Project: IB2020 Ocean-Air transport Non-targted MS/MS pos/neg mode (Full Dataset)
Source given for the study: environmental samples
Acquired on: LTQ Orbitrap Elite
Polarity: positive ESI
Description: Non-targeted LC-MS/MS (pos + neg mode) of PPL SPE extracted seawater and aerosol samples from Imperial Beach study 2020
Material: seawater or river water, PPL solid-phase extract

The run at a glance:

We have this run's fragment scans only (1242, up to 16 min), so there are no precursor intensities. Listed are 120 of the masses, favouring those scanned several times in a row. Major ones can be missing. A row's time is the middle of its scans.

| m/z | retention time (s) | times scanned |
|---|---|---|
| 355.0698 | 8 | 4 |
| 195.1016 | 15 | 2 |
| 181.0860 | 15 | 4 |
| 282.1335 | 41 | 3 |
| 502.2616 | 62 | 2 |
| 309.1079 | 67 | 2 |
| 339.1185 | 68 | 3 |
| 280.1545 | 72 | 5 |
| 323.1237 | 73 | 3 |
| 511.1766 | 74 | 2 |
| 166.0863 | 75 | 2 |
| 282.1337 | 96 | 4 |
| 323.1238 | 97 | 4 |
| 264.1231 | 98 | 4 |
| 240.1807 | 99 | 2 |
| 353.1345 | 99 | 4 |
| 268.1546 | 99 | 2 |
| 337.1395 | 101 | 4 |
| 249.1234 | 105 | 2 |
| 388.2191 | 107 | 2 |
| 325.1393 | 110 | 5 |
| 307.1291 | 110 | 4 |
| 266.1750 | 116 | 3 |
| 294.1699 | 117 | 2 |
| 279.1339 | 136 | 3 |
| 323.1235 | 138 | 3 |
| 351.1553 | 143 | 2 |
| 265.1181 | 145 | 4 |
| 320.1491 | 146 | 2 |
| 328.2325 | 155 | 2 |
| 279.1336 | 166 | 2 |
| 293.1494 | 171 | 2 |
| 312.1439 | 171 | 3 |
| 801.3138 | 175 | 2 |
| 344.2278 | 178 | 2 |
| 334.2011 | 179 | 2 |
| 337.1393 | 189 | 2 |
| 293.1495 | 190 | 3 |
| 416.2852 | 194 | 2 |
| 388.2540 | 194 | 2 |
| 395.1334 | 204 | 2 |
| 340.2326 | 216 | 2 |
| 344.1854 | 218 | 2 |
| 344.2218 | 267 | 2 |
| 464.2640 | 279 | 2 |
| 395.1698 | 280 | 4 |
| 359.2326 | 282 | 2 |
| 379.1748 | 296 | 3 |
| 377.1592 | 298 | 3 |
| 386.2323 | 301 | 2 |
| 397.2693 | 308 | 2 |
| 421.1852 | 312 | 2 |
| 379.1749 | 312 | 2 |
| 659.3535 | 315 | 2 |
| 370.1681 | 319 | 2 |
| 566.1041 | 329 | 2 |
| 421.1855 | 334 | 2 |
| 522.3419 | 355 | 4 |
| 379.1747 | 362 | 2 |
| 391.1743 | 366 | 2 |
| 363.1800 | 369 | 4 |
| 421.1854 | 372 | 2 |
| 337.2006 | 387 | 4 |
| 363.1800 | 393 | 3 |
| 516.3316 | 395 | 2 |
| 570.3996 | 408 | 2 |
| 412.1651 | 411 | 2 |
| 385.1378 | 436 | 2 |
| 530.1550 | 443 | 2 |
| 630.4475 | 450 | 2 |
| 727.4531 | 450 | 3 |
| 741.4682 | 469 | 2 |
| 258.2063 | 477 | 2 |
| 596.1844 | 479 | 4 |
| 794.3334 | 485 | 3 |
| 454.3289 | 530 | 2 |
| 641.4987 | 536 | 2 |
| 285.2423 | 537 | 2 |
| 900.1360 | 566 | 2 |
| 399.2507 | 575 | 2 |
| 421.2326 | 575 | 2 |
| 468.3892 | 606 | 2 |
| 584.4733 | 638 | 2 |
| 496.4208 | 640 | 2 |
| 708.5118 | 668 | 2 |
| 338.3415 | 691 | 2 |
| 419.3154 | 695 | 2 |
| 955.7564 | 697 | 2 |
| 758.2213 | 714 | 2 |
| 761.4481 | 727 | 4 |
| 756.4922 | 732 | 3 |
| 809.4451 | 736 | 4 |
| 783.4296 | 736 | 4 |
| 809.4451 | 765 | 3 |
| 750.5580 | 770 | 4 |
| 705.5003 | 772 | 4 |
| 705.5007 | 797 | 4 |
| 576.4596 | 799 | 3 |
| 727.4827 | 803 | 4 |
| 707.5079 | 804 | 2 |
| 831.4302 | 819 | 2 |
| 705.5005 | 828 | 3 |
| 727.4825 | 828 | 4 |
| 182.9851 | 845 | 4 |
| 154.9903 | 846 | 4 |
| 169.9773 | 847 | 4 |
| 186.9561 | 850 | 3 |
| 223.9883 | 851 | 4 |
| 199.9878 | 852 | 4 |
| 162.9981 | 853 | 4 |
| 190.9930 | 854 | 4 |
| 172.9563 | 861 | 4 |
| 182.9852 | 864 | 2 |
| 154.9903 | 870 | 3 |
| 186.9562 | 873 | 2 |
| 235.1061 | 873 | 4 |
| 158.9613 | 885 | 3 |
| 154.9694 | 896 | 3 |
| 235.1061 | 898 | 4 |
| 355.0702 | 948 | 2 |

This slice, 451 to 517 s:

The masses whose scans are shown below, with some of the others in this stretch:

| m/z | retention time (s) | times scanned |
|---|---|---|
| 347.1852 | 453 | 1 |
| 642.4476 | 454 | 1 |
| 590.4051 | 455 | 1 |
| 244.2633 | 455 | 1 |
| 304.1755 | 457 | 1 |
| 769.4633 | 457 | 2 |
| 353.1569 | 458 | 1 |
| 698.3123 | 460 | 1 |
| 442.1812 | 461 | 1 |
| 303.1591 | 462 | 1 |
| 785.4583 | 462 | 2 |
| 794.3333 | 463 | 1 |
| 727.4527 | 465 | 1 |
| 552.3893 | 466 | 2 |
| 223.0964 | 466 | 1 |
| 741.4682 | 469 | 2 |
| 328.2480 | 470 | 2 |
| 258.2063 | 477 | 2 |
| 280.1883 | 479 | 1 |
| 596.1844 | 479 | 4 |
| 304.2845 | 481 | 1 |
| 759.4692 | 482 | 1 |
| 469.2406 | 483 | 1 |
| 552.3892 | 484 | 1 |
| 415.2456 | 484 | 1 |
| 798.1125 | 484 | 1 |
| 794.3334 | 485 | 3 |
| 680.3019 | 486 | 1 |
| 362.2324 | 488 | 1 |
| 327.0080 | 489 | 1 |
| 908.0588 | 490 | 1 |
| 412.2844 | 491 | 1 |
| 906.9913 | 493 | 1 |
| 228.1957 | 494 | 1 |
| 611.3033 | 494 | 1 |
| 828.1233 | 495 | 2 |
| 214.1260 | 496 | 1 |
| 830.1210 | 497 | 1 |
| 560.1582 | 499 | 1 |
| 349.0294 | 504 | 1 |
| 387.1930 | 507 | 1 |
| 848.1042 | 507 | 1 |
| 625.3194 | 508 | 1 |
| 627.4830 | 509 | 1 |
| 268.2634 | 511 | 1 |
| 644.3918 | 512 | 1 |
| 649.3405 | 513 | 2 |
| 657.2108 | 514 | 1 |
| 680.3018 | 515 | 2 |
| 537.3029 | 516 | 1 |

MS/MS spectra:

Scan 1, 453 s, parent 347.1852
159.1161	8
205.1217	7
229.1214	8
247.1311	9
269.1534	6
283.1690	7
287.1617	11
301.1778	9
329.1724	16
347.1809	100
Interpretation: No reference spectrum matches. No formula scored well. Mass differences fit H2O to 329.1724, CH2O2 to 301.1778, CH2O2 + H2O to 283.1690. Small ions: 159.1161 C12H15+.

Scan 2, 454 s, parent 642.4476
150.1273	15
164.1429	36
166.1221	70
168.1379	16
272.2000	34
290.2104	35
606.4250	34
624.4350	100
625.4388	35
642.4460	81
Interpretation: Ion C37H60N3O6+, likely [M+H]+ of C37H59N3O6; structure open. Confidence 0.70.
Annotated peaks: 150.1273 = C10H16N+; 164.1429 = C11H18N+; 166.1221 = C10H16NO+; 168.1379 = C10H18NO+; 272.2000 = C18H26NO+; 290.2104 = C18H28NO2+; 606.4250 = C37H56N3O4+ (2 H2O lost); 624.4350 = C37H58N3O5+ (H2O lost); 642.4460 = precursor

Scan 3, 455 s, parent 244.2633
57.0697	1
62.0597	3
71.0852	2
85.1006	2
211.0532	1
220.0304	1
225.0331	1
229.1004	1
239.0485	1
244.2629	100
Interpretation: Ion C15H34NO+, likely [M+H]+ of C15H33NO; structure open. A better scan would help confirm this. Confidence 0.84.
Annotated peaks: 57.0697 = C4H9+; 62.0597 = C2H8NO+; 71.0852 = C5H11+; 85.1006 = C6H13+; 244.2629 = precursor
Chance of each structure for C15H33NO [M+H]+: 2-(tridecan-2-ylamino)ethanol, CCCCCCCCCCCC(C)NCCO, p=0.16; something else, p=0.84

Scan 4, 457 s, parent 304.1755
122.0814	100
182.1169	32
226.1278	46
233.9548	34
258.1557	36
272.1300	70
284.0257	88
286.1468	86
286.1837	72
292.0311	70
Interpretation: Tentative composition C14H26NO6+. A better scan would help confirm this.

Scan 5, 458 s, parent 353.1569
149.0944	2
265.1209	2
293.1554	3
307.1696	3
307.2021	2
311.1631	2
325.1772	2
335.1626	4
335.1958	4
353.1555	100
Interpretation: Probably not a sample metabolite as such: calcium adduct ion, CaC16H29N2O2S+. Confidence 0.63.

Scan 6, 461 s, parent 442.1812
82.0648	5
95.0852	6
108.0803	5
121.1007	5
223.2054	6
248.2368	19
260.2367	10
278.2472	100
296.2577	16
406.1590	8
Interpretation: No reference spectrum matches. Ranked ion formulas (unconfirmed): C21H33NO5PS+ 0.75. Top candidate: [M+H]+ of C21H32NO5PS. Assuming C21H33NO5PS+: assigned ions: 406.1590 C21H29NO3PS+, 278.2472 C18H32NO+, 260.2367 C18H30N+, 248.2368 C17H30N+, 223.2054 C15H27O+, 121.1007 C9H13+, 108.0803 C7H10N+, 95.0852 C7H11+, 82.0648 C5H8N+.

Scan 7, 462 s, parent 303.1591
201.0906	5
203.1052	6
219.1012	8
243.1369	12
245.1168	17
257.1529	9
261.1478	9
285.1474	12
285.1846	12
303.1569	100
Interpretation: The ion is C18H23O4+. Confidence 1.00.
Annotated peaks: 201.0906 = C13H13O2+; 203.1052 = C13H15O2+; 219.1012 = C13H15O3+ (C5H8O lost); 243.1369 = C16H19O2+ (C2H4O2 lost); 245.1168 = C15H17O3+ (C3H6O lost); 257.1529 = C17H21O2+ (CH2O2 lost); 261.1478 = C16H21O3+ (C2H2O lost); 285.1474 = C18H21O3+ (H2O lost); 303.1569 = precursor

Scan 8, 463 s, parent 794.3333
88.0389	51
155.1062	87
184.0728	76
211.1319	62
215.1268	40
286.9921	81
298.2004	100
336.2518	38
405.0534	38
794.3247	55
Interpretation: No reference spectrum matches. No formula scored well. Small ions: 155.1062 C9H15O2+, 88.0389 C3H6NO2+.

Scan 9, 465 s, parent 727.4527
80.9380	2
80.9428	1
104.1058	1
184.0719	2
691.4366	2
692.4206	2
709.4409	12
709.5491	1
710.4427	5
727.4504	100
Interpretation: Ion C41H63N2O9+, likely [M+H]+ of C41H62N2O9; structure open. A better scan would help confirm this. Confidence 0.75.
Annotated peaks: 104.1058 = C5H14NO+; 709.4409 = C41H61N2O8+ (H2O lost); 727.4504 = precursor

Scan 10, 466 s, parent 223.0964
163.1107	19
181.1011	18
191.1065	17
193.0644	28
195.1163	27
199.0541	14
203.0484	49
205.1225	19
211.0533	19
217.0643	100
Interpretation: The ion is C12H15O4+. A better scan would help confirm this.

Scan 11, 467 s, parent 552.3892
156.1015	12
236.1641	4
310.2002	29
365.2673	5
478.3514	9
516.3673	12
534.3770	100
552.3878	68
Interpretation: Tentative composition C31H54NO7+. Confidence 0.75.
Annotated peaks: 156.1015 = C8H14NO2+; 236.1641 = C14H22NO2+; 310.2002 = C17H28NO4+; 365.2673 = C22H37O4+; 478.3514 = C28H48NO5+ (C3H6O2 lost); 516.3673 = C31H50NO5+ (2 H2O lost); 534.3770 = C31H52NO6+ (H2O lost); 552.3878 = precursor

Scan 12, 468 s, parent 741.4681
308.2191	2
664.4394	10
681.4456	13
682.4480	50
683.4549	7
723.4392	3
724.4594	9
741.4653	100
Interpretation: Tentative composition C45H66NaO7+. A better scan would help confirm this.

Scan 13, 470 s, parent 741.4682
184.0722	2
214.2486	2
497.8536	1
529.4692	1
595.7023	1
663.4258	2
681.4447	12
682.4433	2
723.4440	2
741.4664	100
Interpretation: Tentative composition C45H66NaO7+. A better scan would help confirm this. Confidence 0.65.
Annotated peaks: 681.4447 = C43H62NaO5+ (C2H4O2 lost); 741.4664 = precursor

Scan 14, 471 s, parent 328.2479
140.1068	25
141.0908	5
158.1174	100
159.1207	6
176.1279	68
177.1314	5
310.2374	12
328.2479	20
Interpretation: C18H33NO4, [M+H]+, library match (level 2). SMILES CC(C)CC1NC(=O)CCCCCCCC(C)OC(=O)CC1O.
Annotated peaks: 140.1068 = C8H14NO+; 158.1174 = C8H16NO2+; 176.1279 = C8H18NO3+; 310.2374 = C18H32NO3+ (H2O lost); 328.2479 = precursor

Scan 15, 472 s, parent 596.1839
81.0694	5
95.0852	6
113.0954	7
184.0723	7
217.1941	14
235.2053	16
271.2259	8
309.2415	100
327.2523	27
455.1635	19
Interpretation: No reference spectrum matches. No formula scored well. Mass differences fit C2H8NO4P to 455.1635. Small ions: 113.0954 C7H13O+, 95.0852 C7H11+.

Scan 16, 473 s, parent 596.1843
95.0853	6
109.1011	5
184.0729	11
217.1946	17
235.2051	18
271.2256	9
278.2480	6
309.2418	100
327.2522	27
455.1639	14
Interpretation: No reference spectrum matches. No formula scored well. Mass differences fit C2H8NO4P to 455.1639. Small ions: 109.1011 C8H13+, 95.0853 C7H11+.

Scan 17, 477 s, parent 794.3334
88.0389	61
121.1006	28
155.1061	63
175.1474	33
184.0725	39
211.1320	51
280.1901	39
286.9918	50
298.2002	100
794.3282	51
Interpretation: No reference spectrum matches. No formula scored well. Small ions: 155.1061 C9H15O2+, 121.1006 C9H13+, 88.0389 C3H6NO2+.

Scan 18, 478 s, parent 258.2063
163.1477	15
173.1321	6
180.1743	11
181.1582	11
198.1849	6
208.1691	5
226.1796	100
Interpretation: Ion C14H28NO3+, likely [M+H]+ of C14H27NO3; structure open. Confidence 0.98. Class: Fatty Acyls.
Annotated peaks: 163.1477 = C12H19+; 173.1321 = C13H17+; 180.1743 = C12H22N+ (C2H6O3 lost); 181.1582 = C12H21O+ (C2H7NO2 lost); 198.1849 = C12H24NO+ (C2H4O2 lost); 208.1691 = C13H22NO+; 226.1796 = C13H24NO2+ (CH4O lost)
Chance of each structure for C14H27NO3 [M+H]+: COC(=O)CCCCCCCCCCCC(N)=O (in silico), p=0.09; 14-amino-14-oxotetradecanoic acid, NC(=O)CCCCCCCCCCCCC(=O)O (in silico), p=0.03; something else, p=0.88

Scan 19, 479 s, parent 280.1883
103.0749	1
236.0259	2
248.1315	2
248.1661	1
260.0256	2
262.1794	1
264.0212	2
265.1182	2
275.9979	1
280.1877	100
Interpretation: Comes out with scan 18, and together they fit one molecule, C14H27NO3, as [M+H]+ there and [M+Na]+ here. The ion is then C14H27NNaO3+.

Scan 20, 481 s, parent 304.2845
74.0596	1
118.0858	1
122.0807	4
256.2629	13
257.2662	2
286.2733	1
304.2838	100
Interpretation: [M+H]+ of C17H37NO3; a weak lead is N,N-bis(2-hydroxyethyl)tridecan-1-amine oxide, CCCCCCCCCCCCC[N+]([O-])(CCO)CCO or something close to it. Confidence 0.69. Class: Organonitrogen compounds.
Annotated peaks: 74.0596 = C3H8NO+; 118.0858 = C5H12NO2+; 122.0807 = C4H12NO3+; 256.2629 = C16H34NO+ (CH4O2 lost); 286.2733 = C17H36NO2+ (H2O lost); 304.2838 = precursor

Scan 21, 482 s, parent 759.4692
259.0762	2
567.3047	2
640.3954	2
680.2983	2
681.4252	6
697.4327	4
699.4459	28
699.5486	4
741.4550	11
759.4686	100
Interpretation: Tentative composition C42H65N2O10+. What was isolated is the M+2 isotope of that ion. Confidence 0.62.

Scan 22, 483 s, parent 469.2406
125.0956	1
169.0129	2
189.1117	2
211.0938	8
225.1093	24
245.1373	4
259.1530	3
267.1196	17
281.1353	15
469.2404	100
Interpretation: Tentative composition C22H38NaO9+.
Annotated peaks: 125.0956 = C8H13O+; 169.0129 = C7H5O5+; 189.1117 = C9H17O4+; 211.0938 = C9H16NaO4+; 225.1093 = C10H18NaO4+; 245.1373 = C12H21O5+; 259.1530 = C13H23O5+; 267.1196 = C12H20NaO5+; 281.1353 = C13H22NaO5+; 469.2404 = precursor

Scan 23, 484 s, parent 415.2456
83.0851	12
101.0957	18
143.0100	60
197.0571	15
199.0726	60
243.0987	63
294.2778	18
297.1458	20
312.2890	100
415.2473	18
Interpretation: The ion is C18H40O8P+. Confidence 0.99. Class: Organic phosphoric acids and derivatives.
Annotated peaks: 83.0851 = C6H11+; 101.0957 = C6H13O+; 143.0100 = C2H8O5P+; 197.0571 = C6H14O5P+; 199.0726 = C6H16O5P+; 243.0987 = C8H20O6P+; 297.1458 = C12H26O6P+; 415.2473 = precursor

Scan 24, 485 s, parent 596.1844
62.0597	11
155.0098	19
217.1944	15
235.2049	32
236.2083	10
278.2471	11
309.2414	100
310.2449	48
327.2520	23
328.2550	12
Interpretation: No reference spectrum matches. No formula scored well. Small ions: 62.0597 C2H8NO+.

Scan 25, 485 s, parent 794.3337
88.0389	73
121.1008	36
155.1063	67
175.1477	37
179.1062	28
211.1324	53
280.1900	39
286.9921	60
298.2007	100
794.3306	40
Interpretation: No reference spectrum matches. No formula scored well. Small ions: 155.1063 C9H15O2+, 121.1008 C9H13+, 88.0389 C3H6NO2+.

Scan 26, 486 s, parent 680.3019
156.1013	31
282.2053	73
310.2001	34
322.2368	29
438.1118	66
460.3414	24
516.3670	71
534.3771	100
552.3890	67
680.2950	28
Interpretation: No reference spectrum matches. No formula scored well. Small ions: 156.1013 C8H14NO2+.

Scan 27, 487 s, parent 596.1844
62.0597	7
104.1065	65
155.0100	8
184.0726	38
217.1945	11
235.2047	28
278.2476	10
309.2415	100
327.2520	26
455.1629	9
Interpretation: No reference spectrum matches. No formula scored well. Small ions: 104.1065 C5H14NO+, 62.0597 C2H8NO+. Commonly read as 104.1065 (choline), though other structures fit.

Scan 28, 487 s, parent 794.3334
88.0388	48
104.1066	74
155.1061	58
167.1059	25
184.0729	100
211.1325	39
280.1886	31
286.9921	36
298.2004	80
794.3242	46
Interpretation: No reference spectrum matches. No formula scored well. Small ions: 155.1061 C9H15O2+, 104.1066 C5H14NO+, 88.0388 C3H6NO2+. Commonly read as 104.1066 (choline), though other structures fit.

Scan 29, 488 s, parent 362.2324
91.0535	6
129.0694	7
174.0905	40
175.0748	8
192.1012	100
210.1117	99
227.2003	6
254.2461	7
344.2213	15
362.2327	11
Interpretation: Ion C21H32NO4+, likely [M+H]+ of C21H31NO4; structure open. Confidence 0.71.
Annotated peaks: 91.0535 = C7H7+; 129.0694 = C10H9+; 174.0905 = C11H12NO+; 175.0748 = C11H11O2+; 192.1012 = C11H14NO2+; 210.1117 = C11H16NO3+; 227.2003 = C14H27O2+; 344.2213 = C21H30NO3+ (H2O lost); 362.2327 = precursor

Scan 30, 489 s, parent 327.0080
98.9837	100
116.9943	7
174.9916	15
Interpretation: The ion is C9H19Cl3O4P+. Confidence 0.98. Class: Organic phosphoric acids and derivatives.
Chance of each structure for C9H18Cl3O4P [M+H]+: Tris(1-chloro-2-propyl)phosphate, CC(CCl)OP(=O)(OC(C)CCl)OC(C)CCl, p=0.28; bis(1-chloropropan-2-yl) 2-chloropropyl phosphate, CC(Cl)COP(=O)(OC(C)CCl)OC(C)CCl, p=0.05; Tris(2-chloropropyl) phosphate, CC(Cl)COP(=O)(OCC(C)Cl)OCC(C)Cl, p=0.04; something else, p=0.63

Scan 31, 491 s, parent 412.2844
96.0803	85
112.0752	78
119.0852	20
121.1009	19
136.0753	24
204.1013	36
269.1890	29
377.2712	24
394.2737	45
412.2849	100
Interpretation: The ion is C26H38NO3+. Confidence 0.99.
Annotated peaks: 96.0803 = C6H10N+; 112.0752 = C6H10NO+; 119.0852 = C9H11+; 121.1009 = C9H13+; 136.0753 = C8H10NO+; 204.1013 = C12H14NO2+; 269.1890 = C19H25O+; 394.2737 = C26H36NO2+ (H2O lost); 412.2849 = precursor

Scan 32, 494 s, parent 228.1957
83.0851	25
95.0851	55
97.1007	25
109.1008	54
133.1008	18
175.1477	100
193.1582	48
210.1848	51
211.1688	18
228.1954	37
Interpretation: The ion is C13H26NO2+. Confidence 1.00.
Annotated peaks: 83.0851 = C6H11+; 95.0851 = C7H11+; 97.1007 = C7H13+; 109.1008 = C8H13+; 133.1008 = C10H13+; 175.1477 = C13H19+ (2 H2O + NH3 lost); 193.1582 = C13H21O+ (H2O + NH3 lost); 210.1848 = C13H24NO+ (H2O lost); 211.1688 = C13H23O2+ (NH3 lost); 228.1954 = precursor

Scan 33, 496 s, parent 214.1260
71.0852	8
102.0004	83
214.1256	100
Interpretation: C11H19NOS, seen as [M+H]+; assigned to Octhilinone, CCCCCCCCn1sccc1=O. Confidence 0.97.
Annotated peaks: 71.0852 = C5H11+; 102.0004 = C3H4NOS+; 214.1256 = precursor
Chance of each structure for C11H19NOS [M+H]+: Octhilinone, CCCCCCCCn1sccc1=O, p=0.97; something else, p=0.03

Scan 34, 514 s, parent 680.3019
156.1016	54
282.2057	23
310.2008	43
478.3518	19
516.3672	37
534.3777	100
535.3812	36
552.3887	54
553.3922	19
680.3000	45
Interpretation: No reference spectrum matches. No formula scored well. Small ions: 156.1016 C8H14NO2+.

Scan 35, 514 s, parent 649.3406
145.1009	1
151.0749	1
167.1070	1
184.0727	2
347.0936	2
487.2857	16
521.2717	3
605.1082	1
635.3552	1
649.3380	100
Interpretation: Tentative composition C29H54NaO14+.
Annotated peaks: 145.1009 = C11H13+; 151.0749 = C9H11O2+; 167.1070 = C10H15O2+; 347.0936 = C12H20NaO10+; 487.2857 = C23H44NaO9+; 521.2717 = C28H41O9+; 649.3380 = precursor

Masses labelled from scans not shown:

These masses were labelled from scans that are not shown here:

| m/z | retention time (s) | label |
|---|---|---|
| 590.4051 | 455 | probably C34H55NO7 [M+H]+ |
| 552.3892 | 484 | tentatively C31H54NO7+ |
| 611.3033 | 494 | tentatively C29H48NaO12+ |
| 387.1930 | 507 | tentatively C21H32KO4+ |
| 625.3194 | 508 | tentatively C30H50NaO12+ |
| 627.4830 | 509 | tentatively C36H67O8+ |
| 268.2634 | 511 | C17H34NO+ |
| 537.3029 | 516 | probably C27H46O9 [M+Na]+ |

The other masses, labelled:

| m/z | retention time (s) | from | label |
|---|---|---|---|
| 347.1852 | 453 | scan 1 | unknown |
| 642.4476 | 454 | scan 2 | probably C37H59N3O6 [M+H]+ |
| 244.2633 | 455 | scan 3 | probably C15H33NO [M+H]+ |
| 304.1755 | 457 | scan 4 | tentatively C14H26NO6+ |
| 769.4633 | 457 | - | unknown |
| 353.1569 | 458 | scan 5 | probably a calcium adduct ion |
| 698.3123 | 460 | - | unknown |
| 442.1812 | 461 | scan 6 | unknown |
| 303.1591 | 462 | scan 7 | C18H23O4+ |
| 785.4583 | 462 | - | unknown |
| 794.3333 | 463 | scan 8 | unknown |
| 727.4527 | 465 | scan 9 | probably C41H62N2O9 [M+H]+ |
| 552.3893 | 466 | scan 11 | tentatively C31H54NO7+ |
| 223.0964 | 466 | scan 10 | probably C12H15O4+ |
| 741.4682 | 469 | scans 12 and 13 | tentatively C45H66NaO7+ |
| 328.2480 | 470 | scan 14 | putatively CC(C)CC1NC(=O)CCCCCCCC(C)OC(=O)CC1O, C18H33NO4 [M+H]+ |
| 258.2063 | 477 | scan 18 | probably C14H27NO3 [M+H]+ |
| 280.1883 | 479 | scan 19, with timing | probably [M+Na]+ of the molecule that gives 258.2063 (C14H27NO3) |
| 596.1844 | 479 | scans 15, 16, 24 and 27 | unknown |
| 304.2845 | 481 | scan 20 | tentatively N,N-bis(2-hydroxyethyl)tridecan-1-amine oxide or an isomer, C17H37NO3 [M+H]+, usually a lab contaminant |
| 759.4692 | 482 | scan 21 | perhaps an isotope peak of C42H65N2O10+ |
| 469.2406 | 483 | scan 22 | tentatively C22H38NaO9+ |
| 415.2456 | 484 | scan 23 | C18H40O8P+ |
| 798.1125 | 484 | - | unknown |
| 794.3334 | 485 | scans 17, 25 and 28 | unknown |
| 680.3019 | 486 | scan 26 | unknown |
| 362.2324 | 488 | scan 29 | probably C21H31NO4 [M+H]+ |
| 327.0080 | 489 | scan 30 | C9H19Cl3O4P+ |
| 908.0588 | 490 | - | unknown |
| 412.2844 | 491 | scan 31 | C26H38NO3+ |
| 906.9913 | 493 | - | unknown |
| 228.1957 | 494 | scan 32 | C13H26NO2+ |
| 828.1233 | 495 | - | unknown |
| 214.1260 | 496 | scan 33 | Octhilinone, C11H19NOS [M+H]+, usually a lab contaminant |
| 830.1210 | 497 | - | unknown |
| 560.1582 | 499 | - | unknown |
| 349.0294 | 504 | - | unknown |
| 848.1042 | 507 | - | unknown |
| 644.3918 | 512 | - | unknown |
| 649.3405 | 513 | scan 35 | tentatively C29H54NaO14+ |
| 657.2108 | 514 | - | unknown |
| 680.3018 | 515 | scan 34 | unknown |

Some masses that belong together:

- At 477 s, 2 masses probably come from one molecule, C14H27NO3: 258.2063 [M+H]+ and 280.1883 [M+Na]+.